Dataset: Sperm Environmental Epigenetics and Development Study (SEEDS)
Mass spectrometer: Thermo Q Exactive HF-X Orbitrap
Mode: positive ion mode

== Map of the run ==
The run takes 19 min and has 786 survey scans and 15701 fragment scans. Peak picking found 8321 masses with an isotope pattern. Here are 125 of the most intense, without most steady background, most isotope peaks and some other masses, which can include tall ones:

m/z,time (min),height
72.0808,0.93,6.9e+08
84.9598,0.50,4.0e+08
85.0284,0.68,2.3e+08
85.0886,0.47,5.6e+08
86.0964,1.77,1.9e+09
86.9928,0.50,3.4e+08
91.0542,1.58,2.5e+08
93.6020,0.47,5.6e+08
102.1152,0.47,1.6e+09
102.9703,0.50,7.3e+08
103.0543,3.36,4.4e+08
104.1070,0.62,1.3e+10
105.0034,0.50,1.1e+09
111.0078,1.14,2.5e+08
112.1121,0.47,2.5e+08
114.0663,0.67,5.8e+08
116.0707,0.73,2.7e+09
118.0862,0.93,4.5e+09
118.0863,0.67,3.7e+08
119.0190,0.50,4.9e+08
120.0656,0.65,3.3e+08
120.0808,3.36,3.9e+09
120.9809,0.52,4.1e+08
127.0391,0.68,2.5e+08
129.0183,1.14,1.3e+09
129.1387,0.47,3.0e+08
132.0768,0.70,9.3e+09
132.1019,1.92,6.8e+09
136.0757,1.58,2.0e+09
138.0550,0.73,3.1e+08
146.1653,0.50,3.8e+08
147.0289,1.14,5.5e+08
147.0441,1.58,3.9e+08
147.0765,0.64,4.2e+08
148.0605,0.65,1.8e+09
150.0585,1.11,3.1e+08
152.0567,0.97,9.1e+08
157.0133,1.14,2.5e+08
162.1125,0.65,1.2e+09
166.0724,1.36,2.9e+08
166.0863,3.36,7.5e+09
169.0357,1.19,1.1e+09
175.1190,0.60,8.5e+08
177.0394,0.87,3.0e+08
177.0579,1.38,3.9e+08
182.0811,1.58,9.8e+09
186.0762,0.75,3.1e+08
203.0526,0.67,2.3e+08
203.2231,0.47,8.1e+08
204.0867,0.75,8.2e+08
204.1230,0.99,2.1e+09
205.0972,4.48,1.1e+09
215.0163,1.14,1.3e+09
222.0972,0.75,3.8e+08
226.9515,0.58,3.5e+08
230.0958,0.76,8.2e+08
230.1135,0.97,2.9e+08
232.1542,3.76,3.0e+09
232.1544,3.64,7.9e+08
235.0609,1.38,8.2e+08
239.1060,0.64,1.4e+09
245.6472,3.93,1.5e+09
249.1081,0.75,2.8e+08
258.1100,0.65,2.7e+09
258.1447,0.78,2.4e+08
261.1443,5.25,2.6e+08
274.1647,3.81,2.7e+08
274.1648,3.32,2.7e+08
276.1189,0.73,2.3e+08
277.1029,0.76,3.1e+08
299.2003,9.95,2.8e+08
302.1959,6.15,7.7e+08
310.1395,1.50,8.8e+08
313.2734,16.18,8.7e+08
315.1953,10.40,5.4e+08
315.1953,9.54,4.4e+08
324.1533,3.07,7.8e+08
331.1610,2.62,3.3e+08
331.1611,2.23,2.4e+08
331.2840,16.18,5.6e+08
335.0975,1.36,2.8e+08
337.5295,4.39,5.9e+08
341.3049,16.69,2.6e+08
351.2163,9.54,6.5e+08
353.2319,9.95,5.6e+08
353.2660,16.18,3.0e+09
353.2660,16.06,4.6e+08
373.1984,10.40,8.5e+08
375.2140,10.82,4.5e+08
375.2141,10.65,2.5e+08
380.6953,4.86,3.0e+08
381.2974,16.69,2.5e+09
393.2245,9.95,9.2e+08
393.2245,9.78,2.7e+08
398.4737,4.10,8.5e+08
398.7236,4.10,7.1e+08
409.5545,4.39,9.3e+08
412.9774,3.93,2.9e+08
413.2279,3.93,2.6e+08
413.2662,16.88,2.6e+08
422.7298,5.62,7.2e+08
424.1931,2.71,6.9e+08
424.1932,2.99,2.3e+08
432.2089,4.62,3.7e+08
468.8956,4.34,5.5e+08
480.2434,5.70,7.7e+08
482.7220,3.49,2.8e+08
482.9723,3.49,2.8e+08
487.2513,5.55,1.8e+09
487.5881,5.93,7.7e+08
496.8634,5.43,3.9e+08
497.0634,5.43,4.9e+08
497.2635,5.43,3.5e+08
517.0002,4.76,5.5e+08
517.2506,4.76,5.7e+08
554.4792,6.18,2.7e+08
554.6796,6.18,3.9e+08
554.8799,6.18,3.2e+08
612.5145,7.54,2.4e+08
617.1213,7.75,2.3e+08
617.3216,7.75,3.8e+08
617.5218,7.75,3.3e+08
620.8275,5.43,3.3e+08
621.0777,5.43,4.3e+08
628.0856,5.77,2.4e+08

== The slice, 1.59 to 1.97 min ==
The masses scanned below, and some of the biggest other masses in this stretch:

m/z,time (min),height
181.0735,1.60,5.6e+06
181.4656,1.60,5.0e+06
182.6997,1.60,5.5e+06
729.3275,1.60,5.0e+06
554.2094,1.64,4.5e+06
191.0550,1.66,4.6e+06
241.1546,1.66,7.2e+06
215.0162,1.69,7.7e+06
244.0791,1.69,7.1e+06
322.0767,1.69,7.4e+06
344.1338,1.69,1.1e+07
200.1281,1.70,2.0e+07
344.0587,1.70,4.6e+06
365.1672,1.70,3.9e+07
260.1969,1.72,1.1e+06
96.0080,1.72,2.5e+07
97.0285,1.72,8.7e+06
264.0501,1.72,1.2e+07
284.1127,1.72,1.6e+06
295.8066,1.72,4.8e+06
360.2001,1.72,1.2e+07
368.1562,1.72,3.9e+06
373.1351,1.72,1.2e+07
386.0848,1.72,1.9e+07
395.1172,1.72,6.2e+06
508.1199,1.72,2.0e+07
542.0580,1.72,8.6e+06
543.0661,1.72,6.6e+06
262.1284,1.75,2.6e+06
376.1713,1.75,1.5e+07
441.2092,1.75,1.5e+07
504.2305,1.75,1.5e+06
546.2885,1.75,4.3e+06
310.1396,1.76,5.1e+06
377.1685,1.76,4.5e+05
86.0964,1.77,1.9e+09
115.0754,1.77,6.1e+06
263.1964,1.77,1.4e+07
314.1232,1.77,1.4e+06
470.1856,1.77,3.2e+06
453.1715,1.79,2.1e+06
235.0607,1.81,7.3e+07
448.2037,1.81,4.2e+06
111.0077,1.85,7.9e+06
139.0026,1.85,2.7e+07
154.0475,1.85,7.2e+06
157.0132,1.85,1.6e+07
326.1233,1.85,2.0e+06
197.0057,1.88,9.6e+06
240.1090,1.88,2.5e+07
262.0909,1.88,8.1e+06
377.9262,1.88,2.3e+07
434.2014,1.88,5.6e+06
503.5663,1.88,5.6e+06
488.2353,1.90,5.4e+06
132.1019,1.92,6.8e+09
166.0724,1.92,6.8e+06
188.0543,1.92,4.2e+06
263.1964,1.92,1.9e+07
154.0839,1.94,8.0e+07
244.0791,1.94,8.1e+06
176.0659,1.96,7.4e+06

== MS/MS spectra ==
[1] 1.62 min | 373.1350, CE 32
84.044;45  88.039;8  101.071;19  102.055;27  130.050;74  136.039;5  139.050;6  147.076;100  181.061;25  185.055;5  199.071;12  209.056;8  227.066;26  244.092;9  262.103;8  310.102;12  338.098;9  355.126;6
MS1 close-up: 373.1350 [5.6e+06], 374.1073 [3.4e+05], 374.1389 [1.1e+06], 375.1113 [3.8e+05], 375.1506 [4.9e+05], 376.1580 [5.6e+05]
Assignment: Ion formula C14H21N4O8+; adduct and structure open.
Peak assignments:
84.044 C4H6NO+
88.039 C3H6NO2+
101.071 C4H9N2O+
102.055 C4H8NO2+
130.050 C5H8NO3+
136.039 C7H6NO2+
139.050 C6H7N2O2+
147.076 C5H11N2O3+
181.061 C8H9N2O3+ loss of C6H12N2O5
185.055 C7H9N2O4+ loss of C7H12N2O4
199.071 C8H11N2O4+ loss of C6H10N2O4
209.056 C9H9N2O4+ loss of C5H12N2O4
227.066 C9H11N2O5+ loss of C5H10N2O3
244.092 C9H14N3O5+ loss of C5H7NO3
262.103 C9H16N3O6+ loss of C5H5NO2
338.098 C14H16N3O7+ loss of H2O + NH3
355.126 C14H19N4O7+ loss of H2O

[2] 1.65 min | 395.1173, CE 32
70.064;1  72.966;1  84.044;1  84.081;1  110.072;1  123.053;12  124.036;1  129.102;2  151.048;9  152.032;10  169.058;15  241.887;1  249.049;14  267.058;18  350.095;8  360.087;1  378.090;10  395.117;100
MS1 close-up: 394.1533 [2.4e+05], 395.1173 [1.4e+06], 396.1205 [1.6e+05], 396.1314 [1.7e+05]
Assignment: Ion C14H20N4NaO8+, likely [M+Na]+ of C14H20N4O8; structure open.
Chance of each structure for C14H20N4O8 [M+Na]+:
NC(=O)CCC(NC(=O)C(CC(=O)O)NC(=O)C1CCC(=O)N1)C(=O)O (in silico) 0.19
something else 0.81
Peak assignments:
84.044 C4H6NO+
84.081 C5H10N+
110.072 C5H8N3+
123.053 C4H8N2NaO+
129.102 C6H13N2O+
151.048 C5H8N2NaO2+
152.032 C5H7NNaO3+
169.058 C5H10N2NaO3+
249.049 C9H10N2NaO5+ loss of C5H10N2O3
350.095 C13H17N3NaO7+ loss of CH3NO
378.090 C14H17N3NaO8+ loss of NH3
395.117 C14H20N4NaO8+ precursor

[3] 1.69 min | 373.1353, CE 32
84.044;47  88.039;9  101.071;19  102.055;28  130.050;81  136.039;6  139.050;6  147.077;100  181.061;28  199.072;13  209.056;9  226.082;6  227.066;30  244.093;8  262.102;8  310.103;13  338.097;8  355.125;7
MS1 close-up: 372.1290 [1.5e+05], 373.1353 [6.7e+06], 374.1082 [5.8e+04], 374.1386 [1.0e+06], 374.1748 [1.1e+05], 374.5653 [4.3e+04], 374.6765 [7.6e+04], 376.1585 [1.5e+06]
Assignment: Elutes with scan 2, and the two masses fit one molecule, C14H20N4O8, as [M+Na]+ there and [M+H]+ here. The ion is then C14H21N4O8+.
Chance of each structure:
NC(=O)CCC(NC(=O)C(CC(=O)O)NC(=O)C1CCC(=O)N1)C(=O)O as [M+H]+ (in silico) 0.08
Glu-Asp-Gln, NC(=O)CCC(NC(=O)C(CC(=O)O)NC(=O)C(N)CCC(=O)O)C(=O)O as [M+H-H2O]+ 0.06
something else 0.86
Peak assignments:
84.044 C4H6NO+
88.039 C3H6NO2+
101.071 C4H9N2O+
102.055 C4H8NO2+
130.050 C5H8NO3+
136.039 C7H6NO2+
139.050 C6H7N2O2+
147.077 C5H11N2O3+
181.061 C8H9N2O3+ loss of C6H12N2O5
199.072 C8H11N2O4+ loss of C6H10N2O4
209.056 C9H9N2O4+ loss of C5H12N2O4
226.082 C9H12N3O4+ loss of C5H9NO4
227.066 C9H11N2O5+ loss of C5H10N2O3
244.093 C9H14N3O5+ loss of C5H7NO3
310.103 C13H16N3O6+ loss of CH5NO2
338.097 C14H16N3O7+ loss of H2O + NH3
355.125 C14H19N4O7+ loss of H2O

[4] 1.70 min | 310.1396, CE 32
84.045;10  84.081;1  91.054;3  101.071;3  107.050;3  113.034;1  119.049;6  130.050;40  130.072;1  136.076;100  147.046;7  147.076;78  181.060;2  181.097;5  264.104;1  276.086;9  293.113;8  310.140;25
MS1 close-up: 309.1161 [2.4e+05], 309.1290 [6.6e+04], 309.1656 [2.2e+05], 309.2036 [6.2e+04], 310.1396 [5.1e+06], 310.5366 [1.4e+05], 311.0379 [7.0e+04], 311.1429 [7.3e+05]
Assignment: Likely tyrosylglutamine, NC(=O)CCC(NC(=O)C(N)Cc1ccc(O)cc1)C(=O)O or a close isomer (C14H19N3O5, [M+H]+). Likely class: Carboxylic acids and derivatives.
Peak assignments:
84.045 C4H6NO+
119.049 C8H7O+ loss of C6H13N3O4
130.050 C5H8NO3+ loss of C9H12N2O2
136.076 C8H10NO+ loss of C6H10N2O4
147.076 C5H11N2O3+ loss of C9H9NO2
181.097 C9H13N2O2+ loss of C5H7NO3
293.113 C14H17N2O5+ loss of NH3
310.140 C14H20N3O5+ precursor

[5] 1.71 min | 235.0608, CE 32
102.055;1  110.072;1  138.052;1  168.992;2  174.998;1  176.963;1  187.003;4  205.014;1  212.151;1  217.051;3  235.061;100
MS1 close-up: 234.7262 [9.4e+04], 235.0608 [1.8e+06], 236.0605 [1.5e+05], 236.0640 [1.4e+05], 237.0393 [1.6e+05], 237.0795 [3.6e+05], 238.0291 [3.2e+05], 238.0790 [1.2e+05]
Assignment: Mass differences fit H2O to 217.051. Low-mass fragments fit 110.072 C5H8N3+, 102.055 C4H8NO2+. Often a marker: 110.072 (histidine immonium); isomers are possible.

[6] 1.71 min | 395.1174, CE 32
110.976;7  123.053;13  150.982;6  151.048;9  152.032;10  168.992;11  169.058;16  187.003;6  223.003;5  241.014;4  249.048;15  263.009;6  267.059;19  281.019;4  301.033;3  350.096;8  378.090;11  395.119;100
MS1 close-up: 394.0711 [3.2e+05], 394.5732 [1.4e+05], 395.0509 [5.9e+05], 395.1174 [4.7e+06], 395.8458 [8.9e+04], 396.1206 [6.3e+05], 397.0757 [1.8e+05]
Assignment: Ion C14H20N4NaO8+, likely [M+Na]+ of C14H20N4O8; structure open.
Chance of each structure for C14H20N4O8 [M+Na]+:
NC(=O)CCC(NC(=O)C(CC(=O)O)NC(=O)C1CCC(=O)N1)C(=O)O (in silico) 0.13
something else 0.87
Peak assignments:
123.053 C4H8N2NaO+
151.048 C5H8N2NaO2+
152.032 C5H7NNaO3+
169.058 C5H10N2NaO3+
249.048 C9H10N2NaO5+ loss of C5H10N2O3
267.059 C9H12N2NaO6+ loss of C5H8N2O2
350.096 C13H17N3NaO7+ loss of CH3NO
378.090 C14H17N3NaO8+ loss of NH3
395.119 C14H20N4NaO8+ precursor

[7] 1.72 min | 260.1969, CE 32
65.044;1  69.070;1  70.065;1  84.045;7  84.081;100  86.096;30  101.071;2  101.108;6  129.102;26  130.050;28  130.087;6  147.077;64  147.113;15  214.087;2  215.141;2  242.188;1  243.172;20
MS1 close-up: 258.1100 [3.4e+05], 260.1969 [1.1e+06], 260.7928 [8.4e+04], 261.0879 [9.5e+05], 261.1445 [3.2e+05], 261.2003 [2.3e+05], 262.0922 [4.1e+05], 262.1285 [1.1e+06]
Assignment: C12H25N3O3, seen as [M+H]+. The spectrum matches Lysyl-Isoleucine, NC(CCCCN)C(=O)NC(C(=O)O)C(C)CC (MSI level 2). Regioisomers cannot be ruled out by MS2.
Peak assignments:
69.070 C5H9+ loss of C7H17N3O3
70.065 C4H8N+ loss of C8H18N2O3
84.045 C4H6NO+ loss of C8H20N2O2
84.081 C5H10N+ loss of C7H16N2O3
86.096 C5H12N+ loss of C7H14N2O3
101.071 C4H9N2O+ loss of C8H17NO2
101.108 C5H13N2+ loss of C7H13NO3
129.102 C6H13N2O+ loss of C6H13NO2
130.050 C5H8NO3+ loss of C7H18N2
130.087 C6H12NO2+ loss of C6H14N2O
147.077 C5H11N2O3+ loss of C7H15N
147.113 C6H15N2O2+ loss of C6H11NO

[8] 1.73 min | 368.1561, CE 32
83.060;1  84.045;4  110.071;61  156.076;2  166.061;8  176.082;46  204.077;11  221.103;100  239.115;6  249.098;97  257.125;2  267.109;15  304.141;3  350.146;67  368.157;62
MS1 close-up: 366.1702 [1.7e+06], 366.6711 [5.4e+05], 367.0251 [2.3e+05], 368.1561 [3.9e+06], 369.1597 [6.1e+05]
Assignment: Ion formula C15H22N5O6+; adduct and structure open. Likely class: Polypeptides.
Chance of each structure:
CC(O)C(NC(=O)C(Cc1cnc[nH]1)NC(=O)C(N)CCC(=O)O)C(=O)O as [M+H-H2O]+ 0.18
O=C1CCC(C(=O)NC(Cc2cnc[nH]2)C(=O)NC(CCO)C(=O)O)N1 as [M+H]+ (in silico) 0.03
something else 0.79
Peak assignments:
110.071 C5H8N3+
166.061 C7H8N3O2+
176.082 C9H10N3O+ loss of C6H12N2O5
204.077 C10H10N3O2+ loss of C5H12N2O4
221.103 C10H13N4O2+ loss of C5H9NO4
239.115 C10H15N4O3+ loss of C5H7NO3
249.098 C11H13N4O3+ loss of C4H9NO3
267.109 C11H15N4O4+ loss of C4H7NO2
350.146 C15H20N5O5+ loss of H2O
368.157 C15H22N5O6+ precursor

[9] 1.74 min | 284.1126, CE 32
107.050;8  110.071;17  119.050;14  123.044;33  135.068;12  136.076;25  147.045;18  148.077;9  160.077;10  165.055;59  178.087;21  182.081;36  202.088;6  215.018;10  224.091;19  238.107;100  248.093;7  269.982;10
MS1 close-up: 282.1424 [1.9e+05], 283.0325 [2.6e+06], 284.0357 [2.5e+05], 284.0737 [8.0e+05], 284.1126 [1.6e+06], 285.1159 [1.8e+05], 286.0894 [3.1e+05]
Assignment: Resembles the [M+H]+ spectrum of a known compound (O=C(O)C(CO)NC(Cc1ccc(O)cc1)C(=O)O, m/z 270.0972); the precursor differs by +CH2. So [M+H]+ of C13H17NO6. The formula is firmer than the structure.
Peak assignments:
107.050 C7H7O+ loss of C6H11NO5
119.050 C8H7O+ loss of C5H11NO5
123.044 C7H7O2+ loss of C6H11NO4
135.068 C8H9NO+•
136.076 C8H10NO+ loss of C5H8O5
147.045 C9H7O2+ loss of C4H11NO4
165.055 C9H9O3+ loss of C4H9NO3
178.087 C10H12NO2+ loss of C3H6O4
224.091 C11H14NO4+ loss of C2H4O2
238.107 C12H16NO4+ loss of CH2O2

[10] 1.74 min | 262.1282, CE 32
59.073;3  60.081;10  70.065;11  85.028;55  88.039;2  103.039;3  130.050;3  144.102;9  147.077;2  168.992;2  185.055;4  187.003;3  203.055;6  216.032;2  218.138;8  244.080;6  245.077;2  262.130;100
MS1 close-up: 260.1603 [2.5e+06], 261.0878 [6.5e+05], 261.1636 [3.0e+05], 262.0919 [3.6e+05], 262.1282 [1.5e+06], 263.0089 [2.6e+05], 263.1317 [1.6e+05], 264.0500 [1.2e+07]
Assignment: Level 3: CAR 4:1;O2 | C11H19NO6 | [M+H]+. The places of the oxygens and of any double bond are not determined.
Peak assignments:
60.081 C3H10N+
70.065 C4H8N+ loss of C7H12O6
85.028 C4H5O2+ loss of C7H15NO4
103.039 C4H7O3+ loss of C7H13NO3
130.050 C5H8NO3+ loss of C6H12O3
144.102 C7H14NO2+ loss of C4H6O4
203.055 C8H11O6+ loss of C3H9N
218.138 C10H20NO4+ loss of CO2
262.130 C11H20NO6+ precursor

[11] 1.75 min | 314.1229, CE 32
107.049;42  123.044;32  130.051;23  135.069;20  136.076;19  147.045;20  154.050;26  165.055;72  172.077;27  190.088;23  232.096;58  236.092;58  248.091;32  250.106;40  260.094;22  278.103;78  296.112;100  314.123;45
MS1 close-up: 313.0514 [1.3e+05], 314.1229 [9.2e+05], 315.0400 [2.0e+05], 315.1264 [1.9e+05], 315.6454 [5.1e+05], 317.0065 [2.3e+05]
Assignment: Ion C14H20NO7+, likely [M+H]+ of C14H19NO7; structure open. Likely class: Carboxylic acids and derivatives.
Peak assignments:
107.049 C7H7O+
123.044 C7H7O2+ loss of C7H13NO5
130.051 C5H8NO3+ loss of C9H12O4
135.069 C8H9NO+•
136.076 C8H10NO+ loss of C6H10O6
147.045 C9H7O2+ loss of C5H13NO5
154.050 C7H8NO3+ loss of C7H12O4
165.055 C9H9O3+ loss of C5H11NO4
172.077 C11H10NO+
236.092 C12H14NO4+ loss of C2H6O3
248.091 C13H14NO4+
278.103 C14H16NO5+ loss of 2 H2O
296.112 C14H18NO6+ loss of H2O
314.123 C14H20NO7+ precursor

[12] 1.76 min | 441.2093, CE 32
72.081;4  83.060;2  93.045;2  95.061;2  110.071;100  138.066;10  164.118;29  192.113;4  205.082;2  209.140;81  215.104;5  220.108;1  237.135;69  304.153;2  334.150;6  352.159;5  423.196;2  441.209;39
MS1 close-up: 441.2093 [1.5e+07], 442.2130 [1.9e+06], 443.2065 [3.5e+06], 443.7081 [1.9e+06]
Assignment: Ion C18H29N6O7+, likely [M+H]+ of C18H28N6O7; structure open. Likely class: Polypeptides.
Chance of each structure for C18H28N6O7 [M+H]+:
CC(NC(=O)C(CC(=O)O)NC(=O)C(NC(=O)C(N)Cc1cnc[nH]1)C(C)C)C(=O)O (in silico) 0.21
something else 0.79
Peak assignments:
72.081 C4H10N+
110.071 C5H8N3+
138.066 C6H8N3O+
164.118 C9H14N3+
192.113 C10H14N3O+
209.140 C10H17N4O+
215.104 C10H11N6+
237.135 C11H17N4O2+
334.150 C15H20N5O4+ loss of C3H9NO3
441.209 C18H29N6O7+ precursor

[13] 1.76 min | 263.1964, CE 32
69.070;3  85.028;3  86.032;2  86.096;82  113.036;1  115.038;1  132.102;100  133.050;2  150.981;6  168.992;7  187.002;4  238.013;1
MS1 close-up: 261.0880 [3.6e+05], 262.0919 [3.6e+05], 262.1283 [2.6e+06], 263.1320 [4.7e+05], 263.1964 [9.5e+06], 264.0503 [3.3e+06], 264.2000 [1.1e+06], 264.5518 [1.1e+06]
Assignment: Ion formula C12H27N2O4+; adduct and structure open. Likely class: Carboxylic acids and derivatives.
Peak assignments:
86.096 C5H12N+ loss of C7H15NO4
132.102 C6H14NO2+ loss of C6H13NO2

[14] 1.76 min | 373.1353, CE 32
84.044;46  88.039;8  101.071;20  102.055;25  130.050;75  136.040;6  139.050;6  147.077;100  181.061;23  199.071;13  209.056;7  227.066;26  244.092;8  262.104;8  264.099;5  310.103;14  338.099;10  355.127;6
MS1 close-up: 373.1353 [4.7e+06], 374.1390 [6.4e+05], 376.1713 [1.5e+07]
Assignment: Comes out with scan 2, and the two masses fit one molecule, C14H20N4O8, as [M+Na]+ there and [M+H]+ here. So this ion is probably C14H21N4O8+.
Peak assignments:
84.044 C4H6NO+
88.039 C3H6NO2+
101.071 C4H9N2O+
102.055 C4H8NO2+
130.050 C5H8NO3+
136.040 C7H6NO2+
139.050 C6H7N2O2+
147.077 C5H11N2O3+
181.061 C8H9N2O3+ loss of C6H12N2O5
199.071 C8H11N2O4+ loss of C6H10N2O4
209.056 C9H9N2O4+ loss of C5H12N2O4
227.066 C9H11N2O5+ loss of C5H10N2O3
244.092 C9H14N3O5+ loss of C5H7NO3
262.104 C9H16N3O6+ loss of C5H5NO2
264.099 C12H14N3O4+ loss of C2H7NO4
310.103 C13H16N3O6+ loss of CH5NO2
338.099 C14H16N3O7+ loss of H2O + NH3

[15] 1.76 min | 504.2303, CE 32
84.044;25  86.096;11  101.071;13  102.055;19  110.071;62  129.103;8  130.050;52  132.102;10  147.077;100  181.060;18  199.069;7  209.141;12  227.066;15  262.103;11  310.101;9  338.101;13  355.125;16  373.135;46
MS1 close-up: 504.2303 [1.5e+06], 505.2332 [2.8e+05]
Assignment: Ion C20H34N5O10+, likely [M+H]+ of C20H33N5O10; structure open.
Peak assignments:
84.044 C4H6NO+
86.096 C5H12N+
101.071 C4H9N2O+
102.055 C4H8NO2+
110.071 C5H8N3+
129.103 C6H13N2O+
130.050 C5H8NO3+
132.102 C6H14NO2+
147.077 C5H11N2O3+
181.060 C8H9N2O3+
209.141 C12H19NO2+•
227.066 C9H11N2O5+
262.103 C9H16N3O6+
338.101 C16H18O8+•
355.125 C14H19N4O7+ loss of C6H15NO3
373.135 C14H21N4O8+ loss of C6H13NO2

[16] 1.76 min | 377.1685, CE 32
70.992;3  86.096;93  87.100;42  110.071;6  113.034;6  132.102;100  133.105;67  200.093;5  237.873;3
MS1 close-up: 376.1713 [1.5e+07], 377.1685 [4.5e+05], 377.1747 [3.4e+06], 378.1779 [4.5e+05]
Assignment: Low-mass fragments fit 132.102 C6H14NO2+, 113.034 C4H5N2O2+, 110.071 C5H8N3+, 86.096 C5H12N+. Often a marker: 86.096 (leucine or isoleucine immonium); isomers are possible. The spectrum may be mixed.

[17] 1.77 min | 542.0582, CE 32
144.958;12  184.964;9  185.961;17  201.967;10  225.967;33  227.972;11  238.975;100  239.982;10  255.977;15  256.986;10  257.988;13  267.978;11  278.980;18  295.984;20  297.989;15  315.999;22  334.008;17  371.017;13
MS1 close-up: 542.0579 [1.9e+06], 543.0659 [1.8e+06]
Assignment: Likely inorganic or metal-containing ion.

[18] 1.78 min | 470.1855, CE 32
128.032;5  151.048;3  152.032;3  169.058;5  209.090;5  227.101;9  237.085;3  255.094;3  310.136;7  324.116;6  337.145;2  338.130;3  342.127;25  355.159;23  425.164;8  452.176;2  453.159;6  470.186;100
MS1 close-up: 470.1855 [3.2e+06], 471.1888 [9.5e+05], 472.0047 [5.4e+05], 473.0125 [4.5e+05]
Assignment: Ion C17H29N5NaO9+, likely [M+Na]+ of C17H29N5O9; structure open.
Chance of each structure for C17H29N5O9 [M+Na]+:
CC(C)C(NC(=O)C(N)CC(=O)O)C(=O)NC(CO)C(=O)NC(CCC(N)=O)C(=O)O (in silico) 0.14
something else 0.86
Peak assignments:
128.032 C3H7NNaO3+
151.048 C5H8N2NaO2+
152.032 C5H7NNaO3+
169.058 C5H10N2NaO3+
209.090 C8H14N2NaO3+
227.101 C8H16N2NaO4+
237.085 C9H14N2NaO4+
255.094 C6H15N4O7+
310.136 C9H20N5O7+ loss of C8H9NaO2
338.130 C10H20N5O8+ loss of C7H9NaO
355.159 C13H24N4NaO6+ loss of C4H5NO3
425.164 C16H26N4NaO8+ loss of CH3NO
452.176 C17H27N5NaO8+ loss of H2O
453.159 C17H26N4NaO9+ loss of NH3
470.186 C17H29N5NaO9+ precursor

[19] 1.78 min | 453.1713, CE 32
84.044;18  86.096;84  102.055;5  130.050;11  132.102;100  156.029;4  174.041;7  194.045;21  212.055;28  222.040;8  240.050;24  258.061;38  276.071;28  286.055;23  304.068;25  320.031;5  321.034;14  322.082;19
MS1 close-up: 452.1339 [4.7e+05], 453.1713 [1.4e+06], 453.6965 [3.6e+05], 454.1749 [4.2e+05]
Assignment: Tentative composition C17H29N2O12+.
Peak assignments:
84.044 C4H6NO+
86.096 C5H12N+
102.055 C4H8NO2+
130.050 C5H8NO3+
132.102 C6H14NO2+
156.029 C6H6NO4+
174.041 C6H8NO5+
194.045 C9H8NO4+
212.055 C9H10NO5+
222.040 C10H8NO5+
240.050 C10H10NO6+
258.061 C10H12NO7+ loss of C7H17NO5
276.071 C10H14NO8+ loss of C7H15NO4
304.068 C11H14NO9+ loss of C6H15NO3
321.034 C10H11NO11+•

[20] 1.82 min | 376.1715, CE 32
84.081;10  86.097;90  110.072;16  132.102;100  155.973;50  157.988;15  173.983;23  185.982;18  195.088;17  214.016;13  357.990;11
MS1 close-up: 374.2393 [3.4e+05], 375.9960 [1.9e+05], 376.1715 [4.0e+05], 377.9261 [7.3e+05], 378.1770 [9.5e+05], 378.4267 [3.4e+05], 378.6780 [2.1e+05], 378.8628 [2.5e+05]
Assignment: Tentative composition C15H26N3O8+. This spectrum alone may not be enough to confirm it.
Chance of each structure for C15H25N3O8 [M+H]+:
Ile-Asp-Glu, CCC(C)C(N)C(=O)NC(CC(=O)O)C(=O)NC(CCC(=O)O)C(=O)O 0.15
something else 0.85
Peak assignments:
84.081 C5H10N+
86.097 C5H12N+
110.072 C5H8N3+
132.102 C6H14NO2+

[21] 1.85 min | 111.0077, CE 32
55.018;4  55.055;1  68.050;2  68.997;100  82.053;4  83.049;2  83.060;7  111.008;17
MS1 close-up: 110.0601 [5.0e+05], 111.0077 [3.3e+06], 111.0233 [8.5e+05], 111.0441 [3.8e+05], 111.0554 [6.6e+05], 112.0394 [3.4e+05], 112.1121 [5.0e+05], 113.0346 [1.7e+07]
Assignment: Ion formula C5H3O3+; adduct and structure open.
Peak assignments:
55.018 C3H3O+ loss of C2O2
68.997 C3HO2+ loss of C2H2O
111.008 C5H3O3+ precursor

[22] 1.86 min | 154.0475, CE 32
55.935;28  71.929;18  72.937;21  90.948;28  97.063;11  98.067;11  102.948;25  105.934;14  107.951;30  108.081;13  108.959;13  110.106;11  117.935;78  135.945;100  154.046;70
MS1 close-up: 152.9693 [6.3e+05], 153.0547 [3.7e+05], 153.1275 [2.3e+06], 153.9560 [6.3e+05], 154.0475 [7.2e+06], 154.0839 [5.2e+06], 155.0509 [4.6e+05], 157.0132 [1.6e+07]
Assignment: Likely inorganic or metal-containing ion.

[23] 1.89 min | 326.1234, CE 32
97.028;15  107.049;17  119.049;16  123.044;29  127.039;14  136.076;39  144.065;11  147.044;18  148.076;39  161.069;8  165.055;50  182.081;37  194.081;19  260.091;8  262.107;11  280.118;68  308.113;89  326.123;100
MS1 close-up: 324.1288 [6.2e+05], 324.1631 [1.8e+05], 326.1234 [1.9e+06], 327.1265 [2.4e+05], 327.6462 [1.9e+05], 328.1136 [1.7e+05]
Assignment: Ion formula C15H20NO7+; adduct and structure open. Likely class: Carboxylic acids and derivatives.
Peak assignments:
97.028 C5H5O2+
107.049 C7H7O+
119.049 C8H7O+
123.044 C7H7O2+
127.039 C6H7O3+ loss of C9H13NO4
136.076 C8H10NO+ loss of C7H10O6
144.065 C6H10NO3+ loss of C9H10O4
147.044 C9H7O2+ loss of C6H13NO5
148.076 C9H10NO+ loss of C6H10O6
165.055 C9H9O3+ loss of C6H11NO4
182.081 C9H12NO3+ loss of C6H8O4
194.081 C10H12NO3+ loss of C5H8O4
260.091 C14H14NO4+
262.107 C14H16NO4+ loss of CH2O2 + H2O
280.118 C14H18NO5+ loss of CH2O2
308.113 C15H18NO6+ loss of H2O
326.123 C15H20NO7+ precursor

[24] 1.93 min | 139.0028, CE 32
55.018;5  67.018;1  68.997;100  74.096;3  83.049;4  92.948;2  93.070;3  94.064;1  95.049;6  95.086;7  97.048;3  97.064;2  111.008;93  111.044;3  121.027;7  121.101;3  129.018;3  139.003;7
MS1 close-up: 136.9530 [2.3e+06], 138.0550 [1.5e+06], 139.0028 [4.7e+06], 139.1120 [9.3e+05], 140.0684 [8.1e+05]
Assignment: Tentative composition C6H3O4+. A better scan would help confirm this.
Chance of each structure:
3-hydroxy-7-oxabicyclo[4.1.0]hepta-1(6),3-diene-2,5-dione, O=c1cc(O)c(=O)c2oc1=2 as [M+H]+ 0.04
cyclohex-5-ene-1,2,3,4-tetrone, O=c1ccc(=O)c(=O)c1=O as [M+H]+ 0.03
2,5-Furandicarboxylic acid, O=C(O)c1ccc(C(=O)O)o1 as [M+H-H2O]+ 0.03
something else 0.90
Peak assignments:
55.018 C3H3O+ loss of C3O3
68.997 C3HO2+ loss of C3H2O2
111.008 C5H3O3+ loss of CO
139.003 C6H3O4+ precursor

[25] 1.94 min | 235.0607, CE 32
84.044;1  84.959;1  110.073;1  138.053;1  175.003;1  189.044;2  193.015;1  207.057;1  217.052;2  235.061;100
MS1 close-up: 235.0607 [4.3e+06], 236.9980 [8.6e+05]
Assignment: Likely iron adduct ion: FeC6H17N3O3+. A better scan would help confirm this.

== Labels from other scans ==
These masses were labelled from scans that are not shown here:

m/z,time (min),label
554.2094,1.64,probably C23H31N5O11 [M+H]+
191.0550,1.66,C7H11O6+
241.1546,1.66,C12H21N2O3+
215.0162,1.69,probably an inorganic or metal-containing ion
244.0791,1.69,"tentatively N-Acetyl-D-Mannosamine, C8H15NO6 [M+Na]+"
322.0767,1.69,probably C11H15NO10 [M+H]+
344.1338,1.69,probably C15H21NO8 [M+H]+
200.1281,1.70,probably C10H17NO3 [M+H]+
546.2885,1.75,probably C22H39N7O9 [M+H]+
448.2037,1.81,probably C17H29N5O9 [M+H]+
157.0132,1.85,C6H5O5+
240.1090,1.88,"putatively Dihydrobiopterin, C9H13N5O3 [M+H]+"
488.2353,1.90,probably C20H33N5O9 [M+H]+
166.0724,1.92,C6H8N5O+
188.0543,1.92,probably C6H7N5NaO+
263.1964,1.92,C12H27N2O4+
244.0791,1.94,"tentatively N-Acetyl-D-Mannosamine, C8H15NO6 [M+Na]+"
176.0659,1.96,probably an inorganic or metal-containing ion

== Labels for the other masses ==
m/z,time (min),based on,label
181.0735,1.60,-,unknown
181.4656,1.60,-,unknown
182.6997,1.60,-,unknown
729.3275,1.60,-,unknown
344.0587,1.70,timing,probably [M+Na]+ of the molecule that gives 322.0767 (C11H15NO10)
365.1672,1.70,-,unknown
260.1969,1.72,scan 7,"putatively Lysyl-Isoleucine or an isomer, C12H25N3O3 [M+H]+"
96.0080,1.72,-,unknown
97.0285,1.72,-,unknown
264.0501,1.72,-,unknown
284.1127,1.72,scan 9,probably C13H17NO6 [M+H]+
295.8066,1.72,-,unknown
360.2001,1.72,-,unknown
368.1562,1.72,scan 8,C15H22N5O6+
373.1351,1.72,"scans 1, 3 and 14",probably C14H20N4O8 [M+H]+
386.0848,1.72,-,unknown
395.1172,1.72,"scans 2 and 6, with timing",probably [M+Na]+ of the molecule that gives 373.1351 (C14H20N4O8)
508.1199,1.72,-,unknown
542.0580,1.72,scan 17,probably an inorganic or metal-containing ion
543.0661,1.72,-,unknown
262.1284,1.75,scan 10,"CAR 4:1;O2, C11H19NO6 [M+H]+"
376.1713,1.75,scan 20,tentatively C15H26N3O8+
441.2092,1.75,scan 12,probably C18H28N6O7 [M+H]+
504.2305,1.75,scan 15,probably C20H33N5O10 [M+H]+
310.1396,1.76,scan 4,"likely tyrosylglutamine or an isomer, C14H19N3O5 [M+H]+"
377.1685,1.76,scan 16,unknown
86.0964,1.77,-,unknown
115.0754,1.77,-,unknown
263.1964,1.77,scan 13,C12H27N2O4+
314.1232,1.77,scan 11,probably C14H19NO7 [M+H]+
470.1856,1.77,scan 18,probably C17H29N5O9 [M+Na]+
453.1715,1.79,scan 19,tentatively C17H29N2O12+
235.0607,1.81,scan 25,probably an iron adduct ion
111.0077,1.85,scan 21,C5H3O3+
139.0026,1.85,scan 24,tentatively C6H3O4+
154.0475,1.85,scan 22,probably an inorganic or metal-containing ion
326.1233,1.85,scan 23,C15H20NO7+
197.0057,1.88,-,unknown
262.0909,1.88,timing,probably [M+Na]+ of the molecule that gives 240.1090 (putatively Dihydrobiopterin)
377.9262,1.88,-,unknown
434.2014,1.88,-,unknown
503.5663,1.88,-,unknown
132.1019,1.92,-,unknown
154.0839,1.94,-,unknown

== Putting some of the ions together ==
- At 1.69 min, 2 masses probably come from one molecule, C11H15NO10: 322.0767 [M+H]+ and 344.0587 [M+Na]+.
- At 1.72 min, 2 masses probably come from one molecule, C14H20N4O8: 373.1351 [M+H]+ and 395.1172 [M+Na]+.
- At 1.88 min, 2 masses probably come from one molecule, putatively Dihydrobiopterin (C9H13N5O3): 240.1090 [M+H]+ and 262.0909 [M+Na]+.